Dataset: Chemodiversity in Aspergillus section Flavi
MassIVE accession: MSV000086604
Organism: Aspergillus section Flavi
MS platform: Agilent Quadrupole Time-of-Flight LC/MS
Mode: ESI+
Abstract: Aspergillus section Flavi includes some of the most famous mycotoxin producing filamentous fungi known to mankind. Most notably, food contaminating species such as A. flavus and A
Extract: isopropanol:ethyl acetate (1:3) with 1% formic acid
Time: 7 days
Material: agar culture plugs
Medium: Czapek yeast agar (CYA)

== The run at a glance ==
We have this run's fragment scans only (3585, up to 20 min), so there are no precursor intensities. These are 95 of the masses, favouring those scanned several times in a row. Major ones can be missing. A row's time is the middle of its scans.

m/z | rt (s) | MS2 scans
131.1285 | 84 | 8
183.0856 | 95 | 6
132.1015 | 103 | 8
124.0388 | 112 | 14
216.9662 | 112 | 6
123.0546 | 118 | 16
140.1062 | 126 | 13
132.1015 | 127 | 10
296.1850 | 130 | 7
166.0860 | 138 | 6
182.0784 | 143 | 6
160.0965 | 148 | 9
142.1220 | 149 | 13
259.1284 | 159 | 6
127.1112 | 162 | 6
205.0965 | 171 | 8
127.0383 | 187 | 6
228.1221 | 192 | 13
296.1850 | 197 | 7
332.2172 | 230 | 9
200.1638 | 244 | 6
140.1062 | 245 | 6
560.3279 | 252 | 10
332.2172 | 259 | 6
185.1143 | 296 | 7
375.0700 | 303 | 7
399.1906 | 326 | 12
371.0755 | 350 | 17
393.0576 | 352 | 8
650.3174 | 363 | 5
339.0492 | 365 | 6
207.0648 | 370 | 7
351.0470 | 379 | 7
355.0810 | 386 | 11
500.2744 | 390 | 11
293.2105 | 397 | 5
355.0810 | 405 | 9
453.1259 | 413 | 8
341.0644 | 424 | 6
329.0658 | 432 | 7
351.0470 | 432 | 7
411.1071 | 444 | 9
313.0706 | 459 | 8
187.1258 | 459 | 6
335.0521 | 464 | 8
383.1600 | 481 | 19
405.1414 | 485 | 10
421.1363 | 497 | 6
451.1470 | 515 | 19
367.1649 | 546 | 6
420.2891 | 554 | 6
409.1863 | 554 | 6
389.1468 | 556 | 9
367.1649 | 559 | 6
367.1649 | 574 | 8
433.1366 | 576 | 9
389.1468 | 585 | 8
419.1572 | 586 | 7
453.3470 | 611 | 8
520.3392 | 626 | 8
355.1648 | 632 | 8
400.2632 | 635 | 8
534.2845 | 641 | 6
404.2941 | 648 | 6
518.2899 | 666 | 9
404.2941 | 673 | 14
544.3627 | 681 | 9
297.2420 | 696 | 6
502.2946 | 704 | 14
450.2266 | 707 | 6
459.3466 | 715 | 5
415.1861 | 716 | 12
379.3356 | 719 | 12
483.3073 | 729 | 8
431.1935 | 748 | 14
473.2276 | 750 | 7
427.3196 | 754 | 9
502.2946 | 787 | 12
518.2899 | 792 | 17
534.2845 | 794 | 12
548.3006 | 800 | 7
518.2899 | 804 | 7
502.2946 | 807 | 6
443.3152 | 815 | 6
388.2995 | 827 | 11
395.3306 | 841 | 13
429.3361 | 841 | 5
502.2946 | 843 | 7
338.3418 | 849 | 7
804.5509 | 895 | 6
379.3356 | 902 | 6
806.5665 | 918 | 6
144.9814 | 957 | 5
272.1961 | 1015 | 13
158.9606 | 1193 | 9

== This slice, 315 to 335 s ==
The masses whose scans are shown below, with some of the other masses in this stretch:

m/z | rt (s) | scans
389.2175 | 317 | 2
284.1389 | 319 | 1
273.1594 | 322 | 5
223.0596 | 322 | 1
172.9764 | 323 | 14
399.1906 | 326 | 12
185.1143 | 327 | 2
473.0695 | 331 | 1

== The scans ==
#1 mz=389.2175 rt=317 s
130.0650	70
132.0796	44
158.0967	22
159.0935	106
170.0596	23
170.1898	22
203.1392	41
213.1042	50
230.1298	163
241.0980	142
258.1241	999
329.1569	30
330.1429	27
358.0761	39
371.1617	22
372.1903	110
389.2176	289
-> Ion C20H29N4O4+, likely [M+H]+ of C20H28N4O4; structure open. Estimated probability 0.80.
Chance of each structure for C20H28N4O4 [M+H]+: CC(C)CC(NC(=O)C(C)NC(=O)C(N)Cc1c[nH]c2ccccc12)C(=O)O 24% | CCC(C)C(NC(=O)C(C)NC(=O)C(N)Cc1c[nH]c2ccccc12)C(=O)O 20% | CCC(C)C(NC(=O)C(Cc1c[nH]c2ccccc12)NC(=O)C(C)N)C(=O)O 6% | CC(C)CC(NC(=O)C(Cc1c[nH]c2ccccc12)NC(=O)C(C)N)C(=O)O 5% | other 45%
Assigned peaks: m/z 389.2176 C20H29N4O4+ (precursor) | m/z 372.1903 C20H26N3O4+ (NH3 lost) | m/z 241.0980 C14H13N2O2+ | m/z 203.1392 C9H19N2O3+ | m/z 132.0796 C9H10N+ | m/z 130.0650 C9H8N+

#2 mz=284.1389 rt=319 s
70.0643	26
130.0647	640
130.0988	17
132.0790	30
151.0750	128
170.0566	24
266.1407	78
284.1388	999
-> [M+H]+ of C16H17N3O2: cyclo(L-Trp-L-Pro), O=C1NC(Cc2c[nH]c3ccccc23)C(=O)N2CCCC12, or an isomer much like it. Estimated probability 0.94.
Assigned peaks: m/z 284.1388 C16H18N3O2+ (precursor) | m/z 151.0750 C9H11O2+ | m/z 130.0647 C9H8N+ | m/z 70.0643 C4H8N+

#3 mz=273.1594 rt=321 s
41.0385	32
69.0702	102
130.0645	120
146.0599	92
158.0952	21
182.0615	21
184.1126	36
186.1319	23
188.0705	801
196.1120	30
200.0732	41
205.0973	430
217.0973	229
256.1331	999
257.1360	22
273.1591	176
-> Ion C16H21N2O2+, likely [M+H]+ of C16H20N2O2; structure open. Estimated probability 0.96. Likely class: Indoles and derivatives.
Chance of each structure for C16H20N2O2 [M+H]+: CC(C)=CCc1cccc2[nH]cc(CC(N)C(=O)O)c12 10% | R-n-dmat, C=CC(C)(C)n1cc(CC(N)C(=O)O)c2ccccc21 10% | 2-amino-3-[1-(3-methylbut-2-enyl)indol-3-yl]propanoic acid, CC(C)=CCn1cc(CC(N)C(=O)O)c2ccccc21 4% | 7-(3-methylbut-2-enyl)-tryptophan, CC(C)=CCc1cccc2c(CC(N)C(=O)O)c[nH]c12 4% | CC(C)=CCc1ccc2c(CC(N)C(=O)O)c[nH]c2c1 4% | other 68%
Assigned peaks: m/z 273.1591 C16H21N2O2+ (precursor) | m/z 256.1331 C16H18NO2+ (NH3 lost) | m/z 217.0973 C12H13N2O2+ (C4H8 lost) | m/z 205.0973 C11H13N2O2+ (C5H8 lost) | m/z 188.0705 C11H10NO2+ (C5H11N lost) | m/z 146.0599 C9H8NO+ | m/z 130.0645 C9H8N+ | m/z 69.0702 C5H9+

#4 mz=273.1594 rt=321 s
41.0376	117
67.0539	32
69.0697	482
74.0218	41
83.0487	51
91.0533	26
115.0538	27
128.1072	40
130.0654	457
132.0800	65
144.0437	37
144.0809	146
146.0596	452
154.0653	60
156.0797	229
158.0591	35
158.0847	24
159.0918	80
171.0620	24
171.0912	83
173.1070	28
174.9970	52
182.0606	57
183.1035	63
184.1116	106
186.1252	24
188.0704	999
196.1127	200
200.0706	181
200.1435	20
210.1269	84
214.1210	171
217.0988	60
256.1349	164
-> Ion C16H21N2O2+, likely [M+H]+ of C16H20N2O2; structure open. Estimated probability 0.86.
Chance of each structure for C16H20N2O2 [M+H]+: 2-amino-3-[1-(3-methylbut-2-enyl)indol-3-yl]propanoic acid, CC(C)=CCn1cc(CC(N)C(=O)O)c2ccccc21 5% | CC(C)=CCc1cccc2[nH]cc(CC(N)C(=O)O)c12 4% | 7-(3-methylbut-2-enyl)-tryptophan, CC(C)=CCc1cccc2c(CC(N)C(=O)O)c[nH]c12 3% | R-n-dmat, C=CC(C)(C)n1cc(CC(N)C(=O)O)c2ccccc21 3% | other 85%
Assigned peaks: m/z 214.1210 C14H16NO+ (C2H5NO lost) | m/z 210.1269 C15H16N+ (CH5NO2 lost) | m/z 200.0706 C12H10NO2+ (C4H11N lost) | m/z 196.1127 C14H14N+ (C2H7NO2 lost) | m/z 188.0704 C11H10NO2+ (C5H11N lost) | m/z 184.1116 C13H14N+ (C3H7NO2 lost) | m/z 171.0912 C11H11N2+ | m/z 159.0918 C10H11N2+ | m/z 156.0797 C11H10N+ | m/z 154.0653 C11H8N+ | m/z 146.0596 C9H8NO+ | m/z 144.0809 C10H10N+ | m/z 132.0800 C9H10N+ | m/z 130.0654 C9H8N+ | m/z 83.0487 C5H7O+ | m/z 69.0697 C5H9+ | m/z 41.0376 C3H5+

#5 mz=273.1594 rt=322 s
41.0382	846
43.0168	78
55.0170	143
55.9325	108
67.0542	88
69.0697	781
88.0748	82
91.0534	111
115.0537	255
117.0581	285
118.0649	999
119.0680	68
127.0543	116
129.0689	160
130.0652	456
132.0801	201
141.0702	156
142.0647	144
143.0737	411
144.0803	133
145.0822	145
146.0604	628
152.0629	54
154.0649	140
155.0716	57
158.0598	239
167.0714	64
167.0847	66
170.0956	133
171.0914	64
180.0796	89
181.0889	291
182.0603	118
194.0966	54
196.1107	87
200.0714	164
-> Composition C16H21N2O2+; not identified further. Estimated probability 0.91.
Assigned peaks: m/z 200.0714 C12H10NO2+ (C4H11N lost) | m/z 196.1107 C14H14N+ (C2H7NO2 lost) | m/z 194.0966 C14H12N+ | m/z 181.0889 C13H11N+• | m/z 180.0796 C13H10N+ | m/z 171.0914 C11H11N2+ | m/z 170.0956 C12H12N+ | m/z 167.0847 C13H11+ | m/z 158.0598 C10H8NO+ | m/z 154.0649 C11H8N+ | m/z 146.0604 C9H8NO+ | m/z 144.0803 C10H10N+ | m/z 143.0737 C10H9N+• | m/z 142.0647 C10H8N+ | m/z 141.0702 C11H9+ | m/z 132.0801 C9H10N+ | m/z 130.0652 C9H8N+ | m/z 129.0689 C10H9+ | m/z 127.0543 C10H7+ | m/z 118.0649 C8H8N+ | m/z 117.0581 C8H7N+• | m/z 115.0537 C9H7+ | m/z 91.0534 C7H7+ | m/z 88.0748 C4H10NO+ | m/z 69.0697 C5H9+ | m/z 67.0542 C5H7+ | m/z 55.0170 C3H3O+ | m/z 43.0168 C2H3O+ | m/z 41.0382 C3H5+

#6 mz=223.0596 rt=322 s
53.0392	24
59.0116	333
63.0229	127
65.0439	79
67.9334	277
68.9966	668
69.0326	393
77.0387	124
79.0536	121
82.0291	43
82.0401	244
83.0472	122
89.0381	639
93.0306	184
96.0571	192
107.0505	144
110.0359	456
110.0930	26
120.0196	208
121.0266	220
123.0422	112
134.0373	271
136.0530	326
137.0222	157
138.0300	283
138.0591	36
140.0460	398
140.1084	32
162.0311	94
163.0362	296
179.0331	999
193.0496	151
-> Ion C11H11O5+, likely [M+H]+ of C11H10O5; structure open. Estimated probability 0.92.
Assigned peaks: m/z 193.0496 C10H9O4+ (CH2O lost) | m/z 179.0331 C9H7O4+ (C2H4O lost) | m/z 140.0460 C7H8O3+• | m/z 138.0300 C7H6O3+• | m/z 137.0222 C7H5O3+ (C4H6O2 lost) | m/z 120.0196 C7H4O2+• | m/z 110.0359 C6H6O2+• | m/z 89.0381 C7H5+ | m/z 79.0536 C6H7+ | m/z 77.0387 C6H5+ | m/z 69.0326 C4H5O+ | m/z 68.9966 C3HO2+ | m/z 63.0229 C5H3+ | m/z 59.0116 C2H3O2+

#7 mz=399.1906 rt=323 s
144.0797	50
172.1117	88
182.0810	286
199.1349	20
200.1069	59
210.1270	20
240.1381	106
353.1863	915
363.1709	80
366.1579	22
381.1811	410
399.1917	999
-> Ion C22H27N2O5+, likely [M+H]+ of C22H26N2O5; structure open. Estimated probability 0.97.
Assigned peaks: m/z 399.1917 C22H27N2O5+ (precursor) | m/z 381.1811 C22H25N2O4+ (H2O lost) | m/z 363.1709 C22H23N2O3+ (2 H2O lost) | m/z 353.1863 C21H25N2O3+ (CH2O2 lost) | m/z 240.1381 C16H18NO+ | m/z 200.1069 C13H14NO+ | m/z 182.0810 C9H12NO3+ | m/z 172.1117 C12H14N+ | m/z 144.0797 C10H10N+

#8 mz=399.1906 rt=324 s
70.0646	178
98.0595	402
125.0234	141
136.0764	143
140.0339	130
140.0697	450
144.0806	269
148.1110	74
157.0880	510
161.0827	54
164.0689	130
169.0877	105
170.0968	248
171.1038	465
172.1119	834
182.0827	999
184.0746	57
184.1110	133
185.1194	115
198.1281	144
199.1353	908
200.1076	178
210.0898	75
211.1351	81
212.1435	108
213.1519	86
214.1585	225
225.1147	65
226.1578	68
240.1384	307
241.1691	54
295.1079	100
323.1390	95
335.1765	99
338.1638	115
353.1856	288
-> Ion C22H27N2O5+, likely [M+H]+ of C22H26N2O5; structure open. Estimated probability 0.87.
Assigned peaks: m/z 353.1856 C21H25N2O3+ (CH2O2 lost) | m/z 338.1638 C20H22N2O3+• | m/z 335.1765 C21H23N2O2+ (CH2O2 + H2O lost) | m/z 323.1390 C19H19N2O3+ (C3H8O2 lost) | m/z 295.1079 C17H15N2O3+ | m/z 241.1691 C16H21N2+ | m/z 240.1384 C16H18NO+ | m/z 226.1578 C16H20N+ | m/z 214.1585 C15H20N+ | m/z 212.1435 C15H18N+ | m/z 210.0898 C14H12NO+ | m/z 200.1076 C13H14NO+ | m/z 199.1353 C14H17N+• | m/z 198.1281 C14H16N+ | m/z 185.1194 C13H15N+• | m/z 184.1110 C13H14N+ | m/z 182.0827 C12H10N2+• | m/z 172.1119 C12H14N+ | m/z 171.1038 C12H13N+• | m/z 170.0968 C12H12N+ | m/z 169.0877 C12H11N+• | m/z 164.0689 C9H10NO2+ | m/z 157.0880 C11H11N+• | m/z 148.1110 C10H14N+ | m/z 144.0806 C10H10N+ | m/z 140.0697 C7H10NO2+ | m/z 140.0339 C6H6NO3+ | m/z 136.0764 C8H10NO+ | m/z 125.0234 C6H5O3+ | m/z 98.0595 C5H8NO+ | m/z 70.0646 C4H8N+

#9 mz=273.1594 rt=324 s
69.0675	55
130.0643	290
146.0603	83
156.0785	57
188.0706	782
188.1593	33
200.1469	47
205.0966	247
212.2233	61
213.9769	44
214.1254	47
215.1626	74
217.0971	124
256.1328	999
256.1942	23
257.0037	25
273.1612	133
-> Ion C16H21N2O2+, likely [M+H]+ of C16H20N2O2; structure open. Estimated probability 0.96.
Chance of each structure for C16H20N2O2 [M+H]+: CC(C)=CCc1cccc2[nH]cc(CC(N)C(=O)O)c12 10% | R-n-dmat, C=CC(C)(C)n1cc(CC(N)C(=O)O)c2ccccc21 10% | 2-amino-3-[1-(3-methylbut-2-enyl)indol-3-yl]propanoic acid, CC(C)=CCn1cc(CC(N)C(=O)O)c2ccccc21 4% | 7-(3-methylbut-2-enyl)-tryptophan, CC(C)=CCc1cccc2c(CC(N)C(=O)O)c[nH]c12 4% | CC(C)=CCc1ccc2c(CC(N)C(=O)O)c[nH]c2c1 4% | other 68%
Assigned peaks: m/z 273.1612 C16H21N2O2+ (precursor) | m/z 256.1328 C16H18NO2+ (NH3 lost) | m/z 217.0971 C12H13N2O2+ (C4H8 lost) | m/z 205.0966 C11H13N2O2+ (C5H8 lost) | m/z 188.0706 C11H10NO2+ (C5H11N lost) | m/z 146.0603 C9H8NO+ | m/z 130.0643 C9H8N+

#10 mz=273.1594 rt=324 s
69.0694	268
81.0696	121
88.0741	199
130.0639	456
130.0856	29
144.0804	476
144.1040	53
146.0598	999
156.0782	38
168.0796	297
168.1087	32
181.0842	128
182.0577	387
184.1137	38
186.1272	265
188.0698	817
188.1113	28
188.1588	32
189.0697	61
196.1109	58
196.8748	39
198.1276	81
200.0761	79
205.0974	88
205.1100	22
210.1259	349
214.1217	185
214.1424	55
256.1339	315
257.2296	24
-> Ion C16H21N2O2+, likely [M+H]+ of C16H20N2O2; structure open. Estimated probability 0.99.
Chance of each structure for C16H20N2O2 [M+H]+: CC(C)=CCc1cccc2[nH]cc(CC(N)C(=O)O)c12 33% | 7-(3-methylbut-2-enyl)-tryptophan, CC(C)=CCc1cccc2c(CC(N)C(=O)O)c[nH]c12 7% | R-n-dmat, C=CC(C)(C)n1cc(CC(N)C(=O)O)c2ccccc21 6% | 2-amino-3-[1-(3-methylbut-2-enyl)indol-3-yl]propanoic acid, CC(C)=CCn1cc(CC(N)C(=O)O)c2ccccc21 6% | CC(C)=CCc1[nH]c2ccccc2c1CC(N)C(=O)O 5% | other 43%
Assigned peaks: m/z 256.1339 C16H18NO2+ (NH3 lost) | m/z 214.1217 C14H16NO+ (C2H5NO lost) | m/z 210.1259 C15H16N+ (CH5NO2 lost) | m/z 205.0974 C11H13N2O2+ (C5H8 lost) | m/z 198.1276 C14H16N+ (C2H5NO2 lost) | m/z 196.1109 C14H14N+ (C2H7NO2 lost) | m/z 188.0698 C11H10NO2+ (C5H11N lost) | m/z 186.1272 C13H16N+ (C3H5NO2 lost) | m/z 168.0796 C12H10N+ | m/z 146.0598 C9H8NO+ | m/z 144.0804 C10H10N+ | m/z 130.0639 C9H8N+ | m/z 81.0696 C6H9+ | m/z 69.0694 C5H9+

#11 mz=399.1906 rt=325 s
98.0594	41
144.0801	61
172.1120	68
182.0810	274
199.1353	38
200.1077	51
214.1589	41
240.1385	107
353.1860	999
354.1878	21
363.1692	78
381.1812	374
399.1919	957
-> Ion C22H27N2O5+, likely [M+H]+ of C22H26N2O5; structure open. Estimated probability 0.98.
Assigned peaks: m/z 399.1919 C22H27N2O5+ (precursor) | m/z 381.1812 C22H25N2O4+ (H2O lost) | m/z 363.1692 C22H23N2O3+ (2 H2O lost) | m/z 353.1860 C21H25N2O3+ (CH2O2 lost) | m/z 240.1385 C16H18NO+ | m/z 214.1589 C15H20N+ | m/z 200.1077 C13H14NO+ | m/z 182.0810 C9H12NO3+ | m/z 172.1120 C12H14N+ | m/z 144.0801 C10H10N+ | m/z 98.0594 C5H8NO+

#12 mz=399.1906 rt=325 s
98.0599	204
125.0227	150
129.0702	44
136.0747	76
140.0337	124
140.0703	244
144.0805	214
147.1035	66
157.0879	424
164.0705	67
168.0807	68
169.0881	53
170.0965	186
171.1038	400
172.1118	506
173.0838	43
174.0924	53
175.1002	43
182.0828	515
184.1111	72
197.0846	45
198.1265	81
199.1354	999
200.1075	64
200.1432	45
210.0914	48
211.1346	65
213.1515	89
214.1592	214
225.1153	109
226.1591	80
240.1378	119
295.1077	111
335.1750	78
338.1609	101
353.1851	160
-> Ion C22H27N2O5+, likely [M+H]+ of C22H26N2O5; structure open. Estimated probability 0.87.
Assigned peaks: m/z 353.1851 C21H25N2O3+ (CH2O2 lost) | m/z 338.1609 C20H22N2O3+• | m/z 335.1750 C21H23N2O2+ (CH2O2 + H2O lost) | m/z 295.1077 C17H15N2O3+ | m/z 240.1378 C16H18NO+ | m/z 226.1591 C16H20N+ | m/z 225.1153 C15H15NO+• | m/z 214.1592 C15H20N+ | m/z 210.0914 C14H12NO+ | m/z 200.1432 C14H18N+ | m/z 200.1075 C13H14NO+ | m/z 199.1354 C14H17N+• | m/z 198.1265 C14H16N+ | m/z 184.1111 C13H14N+ | m/z 182.0828 C12H10N2+• | m/z 172.1118 C12H14N+ | m/z 171.1038 C12H13N+• | m/z 170.0965 C12H12N+ | m/z 168.0807 C12H10N+ | m/z 164.0705 C9H10NO2+ | m/z 157.0879 C11H11N+• | m/z 144.0805 C10H10N+ | m/z 140.0703 C7H10NO2+ | m/z 140.0337 C6H6NO3+ | m/z 136.0747 C8H10NO+ | m/z 129.0702 C10H9+ | m/z 125.0227 C6H5O3+ | m/z 98.0599 C5H8NO+

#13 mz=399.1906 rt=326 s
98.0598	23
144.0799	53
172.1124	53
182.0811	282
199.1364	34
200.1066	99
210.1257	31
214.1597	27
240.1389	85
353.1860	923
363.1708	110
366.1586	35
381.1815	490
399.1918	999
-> Ion C22H27N2O5+, likely [M+H]+ of C22H26N2O5; structure open. Estimated probability 0.97.
Assigned peaks: m/z 399.1918 C22H27N2O5+ (precursor) | m/z 381.1815 C22H25N2O4+ (H2O lost) | m/z 363.1708 C22H23N2O3+ (2 H2O lost) | m/z 353.1860 C21H25N2O3+ (CH2O2 lost) | m/z 240.1389 C16H18NO+ | m/z 200.1066 C13H14NO+ | m/z 182.0811 C9H12NO3+ | m/z 172.1124 C12H14N+ | m/z 144.0799 C10H10N+

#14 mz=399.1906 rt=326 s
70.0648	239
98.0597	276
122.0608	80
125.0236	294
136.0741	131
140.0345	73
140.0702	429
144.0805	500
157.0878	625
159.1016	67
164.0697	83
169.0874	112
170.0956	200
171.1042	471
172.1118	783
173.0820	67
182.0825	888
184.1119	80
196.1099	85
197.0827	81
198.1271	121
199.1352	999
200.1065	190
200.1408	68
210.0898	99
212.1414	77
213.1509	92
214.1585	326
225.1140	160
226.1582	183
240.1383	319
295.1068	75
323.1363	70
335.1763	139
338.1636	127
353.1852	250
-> Ion C22H27N2O5+, likely [M+H]+ of C22H26N2O5; structure open. Estimated probability 0.87.
Assigned peaks: m/z 353.1852 C21H25N2O3+ (CH2O2 lost) | m/z 338.1636 C20H22N2O3+• | m/z 335.1763 C21H23N2O2+ (CH2O2 + H2O lost) | m/z 323.1363 C19H19N2O3+ (C3H8O2 lost) | m/z 295.1068 C17H15N2O3+ | m/z 240.1383 C16H18NO+ | m/z 226.1582 C16H20N+ | m/z 225.1140 C15H15NO+• | m/z 214.1585 C15H20N+ | m/z 212.1414 C15H18N+ | m/z 210.0898 C14H12NO+ | m/z 200.1065 C13H14NO+ | m/z 199.1352 C14H17N+• | m/z 198.1271 C14H16N+ | m/z 184.1119 C13H14N+ | m/z 182.0825 C12H10N2+• | m/z 172.1118 C12H14N+ | m/z 171.1042 C12H13N+• | m/z 170.0956 C12H12N+ | m/z 169.0874 C12H11N+• | m/z 164.0697 C9H10NO2+ | m/z 159.1016 C8H15O3+ | m/z 157.0878 C11H11N+• | m/z 144.0805 C10H10N+ | m/z 140.0702 C7H10NO2+ | m/z 140.0345 C6H6NO3+ | m/z 136.0741 C8H10NO+ | m/z 125.0236 C6H5O3+ | m/z 122.0608 C7H8NO+ | m/z 98.0597 C5H8NO+ | m/z 70.0648 C4H8N+

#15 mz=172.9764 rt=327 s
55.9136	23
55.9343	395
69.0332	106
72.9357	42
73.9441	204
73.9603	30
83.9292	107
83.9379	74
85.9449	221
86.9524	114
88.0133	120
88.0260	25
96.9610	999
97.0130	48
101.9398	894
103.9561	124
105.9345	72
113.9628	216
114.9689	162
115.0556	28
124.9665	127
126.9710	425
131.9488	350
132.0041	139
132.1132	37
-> Likely inorganic or metal-containing ion. Estimated probability 0.80.

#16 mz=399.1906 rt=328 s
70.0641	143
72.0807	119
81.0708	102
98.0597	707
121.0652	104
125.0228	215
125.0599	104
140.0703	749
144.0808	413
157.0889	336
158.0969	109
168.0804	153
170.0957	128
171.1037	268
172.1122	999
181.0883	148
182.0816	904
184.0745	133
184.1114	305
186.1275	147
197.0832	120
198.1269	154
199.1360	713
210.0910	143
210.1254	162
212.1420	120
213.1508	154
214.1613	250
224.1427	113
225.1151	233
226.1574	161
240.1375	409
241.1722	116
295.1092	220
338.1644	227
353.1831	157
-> Ion C22H27N2O5+, likely [M+H]+ of C22H26N2O5; structure open. Estimated probability 0.84.
Assigned peaks: m/z 353.1831 C21H25N2O3+ (CH2O2 lost) | m/z 240.1375 C16H18NO+ | m/z 226.1574 C16H20N+ | m/z 225.1151 C15H15NO+• | m/z 224.1427 C16H18N+ | m/z 213.1508 C15H19N+• | m/z 212.1420 C15H18N+ | m/z 210.1254 C12H18O3+• | m/z 210.0910 C14H12NO+ | m/z 199.1360 C14H17N+• | m/z 198.1269 C14H16N+ | m/z 197.0832 C13H11NO+• | m/z 186.1275 C13H16N+ | m/z 184.1114 C13H14N+ | m/z 182.0816 C9H12NO3+ | m/z 181.0883 C13H11N+• | m/z 172.1122 C12H14N+ | m/z 171.1037 C12H13N+• | m/z 170.0957 C12H12N+ | m/z 168.0804 C12H10N+ | m/z 158.0969 C11H12N+ | m/z 157.0889 C11H11N+• | m/z 144.0808 C10H10N+ | m/z 140.0703 C7H10NO2+ | m/z 125.0599 C7H9O2+ | m/z 125.0228 C6H5O3+ | m/z 121.0652 C8H9O+ | m/z 98.0597 C5H8NO+ | m/z 72.0807 C4H10N+ | m/z 70.0641 C4H8N+

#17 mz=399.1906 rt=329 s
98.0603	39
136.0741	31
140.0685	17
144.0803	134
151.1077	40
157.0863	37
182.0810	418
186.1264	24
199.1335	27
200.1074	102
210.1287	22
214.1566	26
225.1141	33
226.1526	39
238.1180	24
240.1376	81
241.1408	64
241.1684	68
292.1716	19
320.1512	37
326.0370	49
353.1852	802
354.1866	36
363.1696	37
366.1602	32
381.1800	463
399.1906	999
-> Ion C22H27N2O5+, likely [M+H]+ of C22H26N2O5; structure open. Estimated probability 0.94.
Assigned peaks: m/z 399.1906 C22H27N2O5+ (precursor) | m/z 381.1800 C22H25N2O4+ (H2O lost) | m/z 363.1696 C22H23N2O3+ (2 H2O lost) | m/z 353.1852 C21H25N2O3+ (CH2O2 lost) | m/z 241.1684 C16H21N2+ | m/z 240.1376 C16H18NO+ | m/z 200.1074 C13H14NO+ | m/z 182.0810 C9H12NO3+ | m/z 157.0863 C8H13O3+ | m/z 151.1077 C5H15N2O3+ | m/z 144.0803 C10H10N+ | m/z 98.0603 C5H8NO+

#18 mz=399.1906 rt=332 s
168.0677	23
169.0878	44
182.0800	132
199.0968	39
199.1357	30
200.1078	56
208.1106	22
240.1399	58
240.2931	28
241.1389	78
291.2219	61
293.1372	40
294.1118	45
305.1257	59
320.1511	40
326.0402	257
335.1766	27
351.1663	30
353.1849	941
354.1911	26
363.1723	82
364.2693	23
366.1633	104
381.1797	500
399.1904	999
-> Ion C22H27N2O5+, likely [M+H]+ of C22H26N2O5; structure open. Estimated probability 0.93.
Assigned peaks: m/z 399.1904 C22H27N2O5+ (precursor) | m/z 381.1797 C22H25N2O4+ (H2O lost) | m/z 353.1849 C21H25N2O3+ (CH2O2 lost) | m/z 305.1257 C19H17N2O2+ | m/z 294.1118 C18H16NO3+ | m/z 293.1372 C16H21O5+ | m/z 200.1078 C13H14NO+ | m/z 199.0968 C10H15O4+ | m/z 182.0800 C9H12NO3+

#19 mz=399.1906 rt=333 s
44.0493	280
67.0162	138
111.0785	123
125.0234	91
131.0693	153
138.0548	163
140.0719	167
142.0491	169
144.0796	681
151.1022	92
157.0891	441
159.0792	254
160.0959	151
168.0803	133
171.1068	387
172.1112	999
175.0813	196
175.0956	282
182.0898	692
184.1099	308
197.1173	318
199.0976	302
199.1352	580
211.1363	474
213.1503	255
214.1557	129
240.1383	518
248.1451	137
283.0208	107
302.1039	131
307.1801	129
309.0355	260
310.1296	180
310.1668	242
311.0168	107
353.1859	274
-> Ion C22H27N2O5+, likely [M+H]+ of C22H26N2O5; structure open. Estimated probability 0.76.
Assigned peaks: m/z 353.1859 C21H25N2O3+ (CH2O2 lost) | m/z 310.1668 C19H22N2O2+• | m/z 310.1296 C18H18N2O3+• | m/z 307.1801 C20H23N2O+ (C2H4O4 lost) | m/z 302.1039 C19H14N2O2+• | m/z 240.1383 C16H18NO+ | m/z 213.1503 C15H19N+• | m/z 211.1363 C15H17N+• | m/z 199.1352 C14H17N+• | m/z 199.0976 C13H13NO+• | m/z 197.1173 C11H17O3+ | m/z 175.0956 C8H15O4+ | m/z 172.1112 C12H14N+ | m/z 168.0803 C12H10N+ | m/z 160.0959 C7H14NO3+ | m/z 159.0792 C11H11O+ | m/z 157.0891 C11H11N+• | m/z 144.0796 C10H10N+ | m/z 142.0491 C6H8NO3+ | m/z 138.0548 C7H8NO2+ | m/z 131.0693 C6H11O3+ | m/z 125.0234 C6H5O3+ | m/z 44.0493 C2H6N+

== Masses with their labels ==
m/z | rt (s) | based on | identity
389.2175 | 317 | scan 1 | probably C20H28N4O4 [M+H]+
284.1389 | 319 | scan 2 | cyclo(L-Trp-L-Pro) or an isomer, C16H17N3O2 [M+H]+
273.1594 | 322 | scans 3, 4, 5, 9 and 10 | probably C16H20N2O2 [M+H]+
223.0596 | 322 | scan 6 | probably C11H10O5 [M+H]+
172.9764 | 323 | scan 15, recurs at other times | probably an inorganic or metal-containing ion (perhaps background, or a peak's tail)
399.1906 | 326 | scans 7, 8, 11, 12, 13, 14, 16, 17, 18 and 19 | probably C22H26N2O5 [M+H]+
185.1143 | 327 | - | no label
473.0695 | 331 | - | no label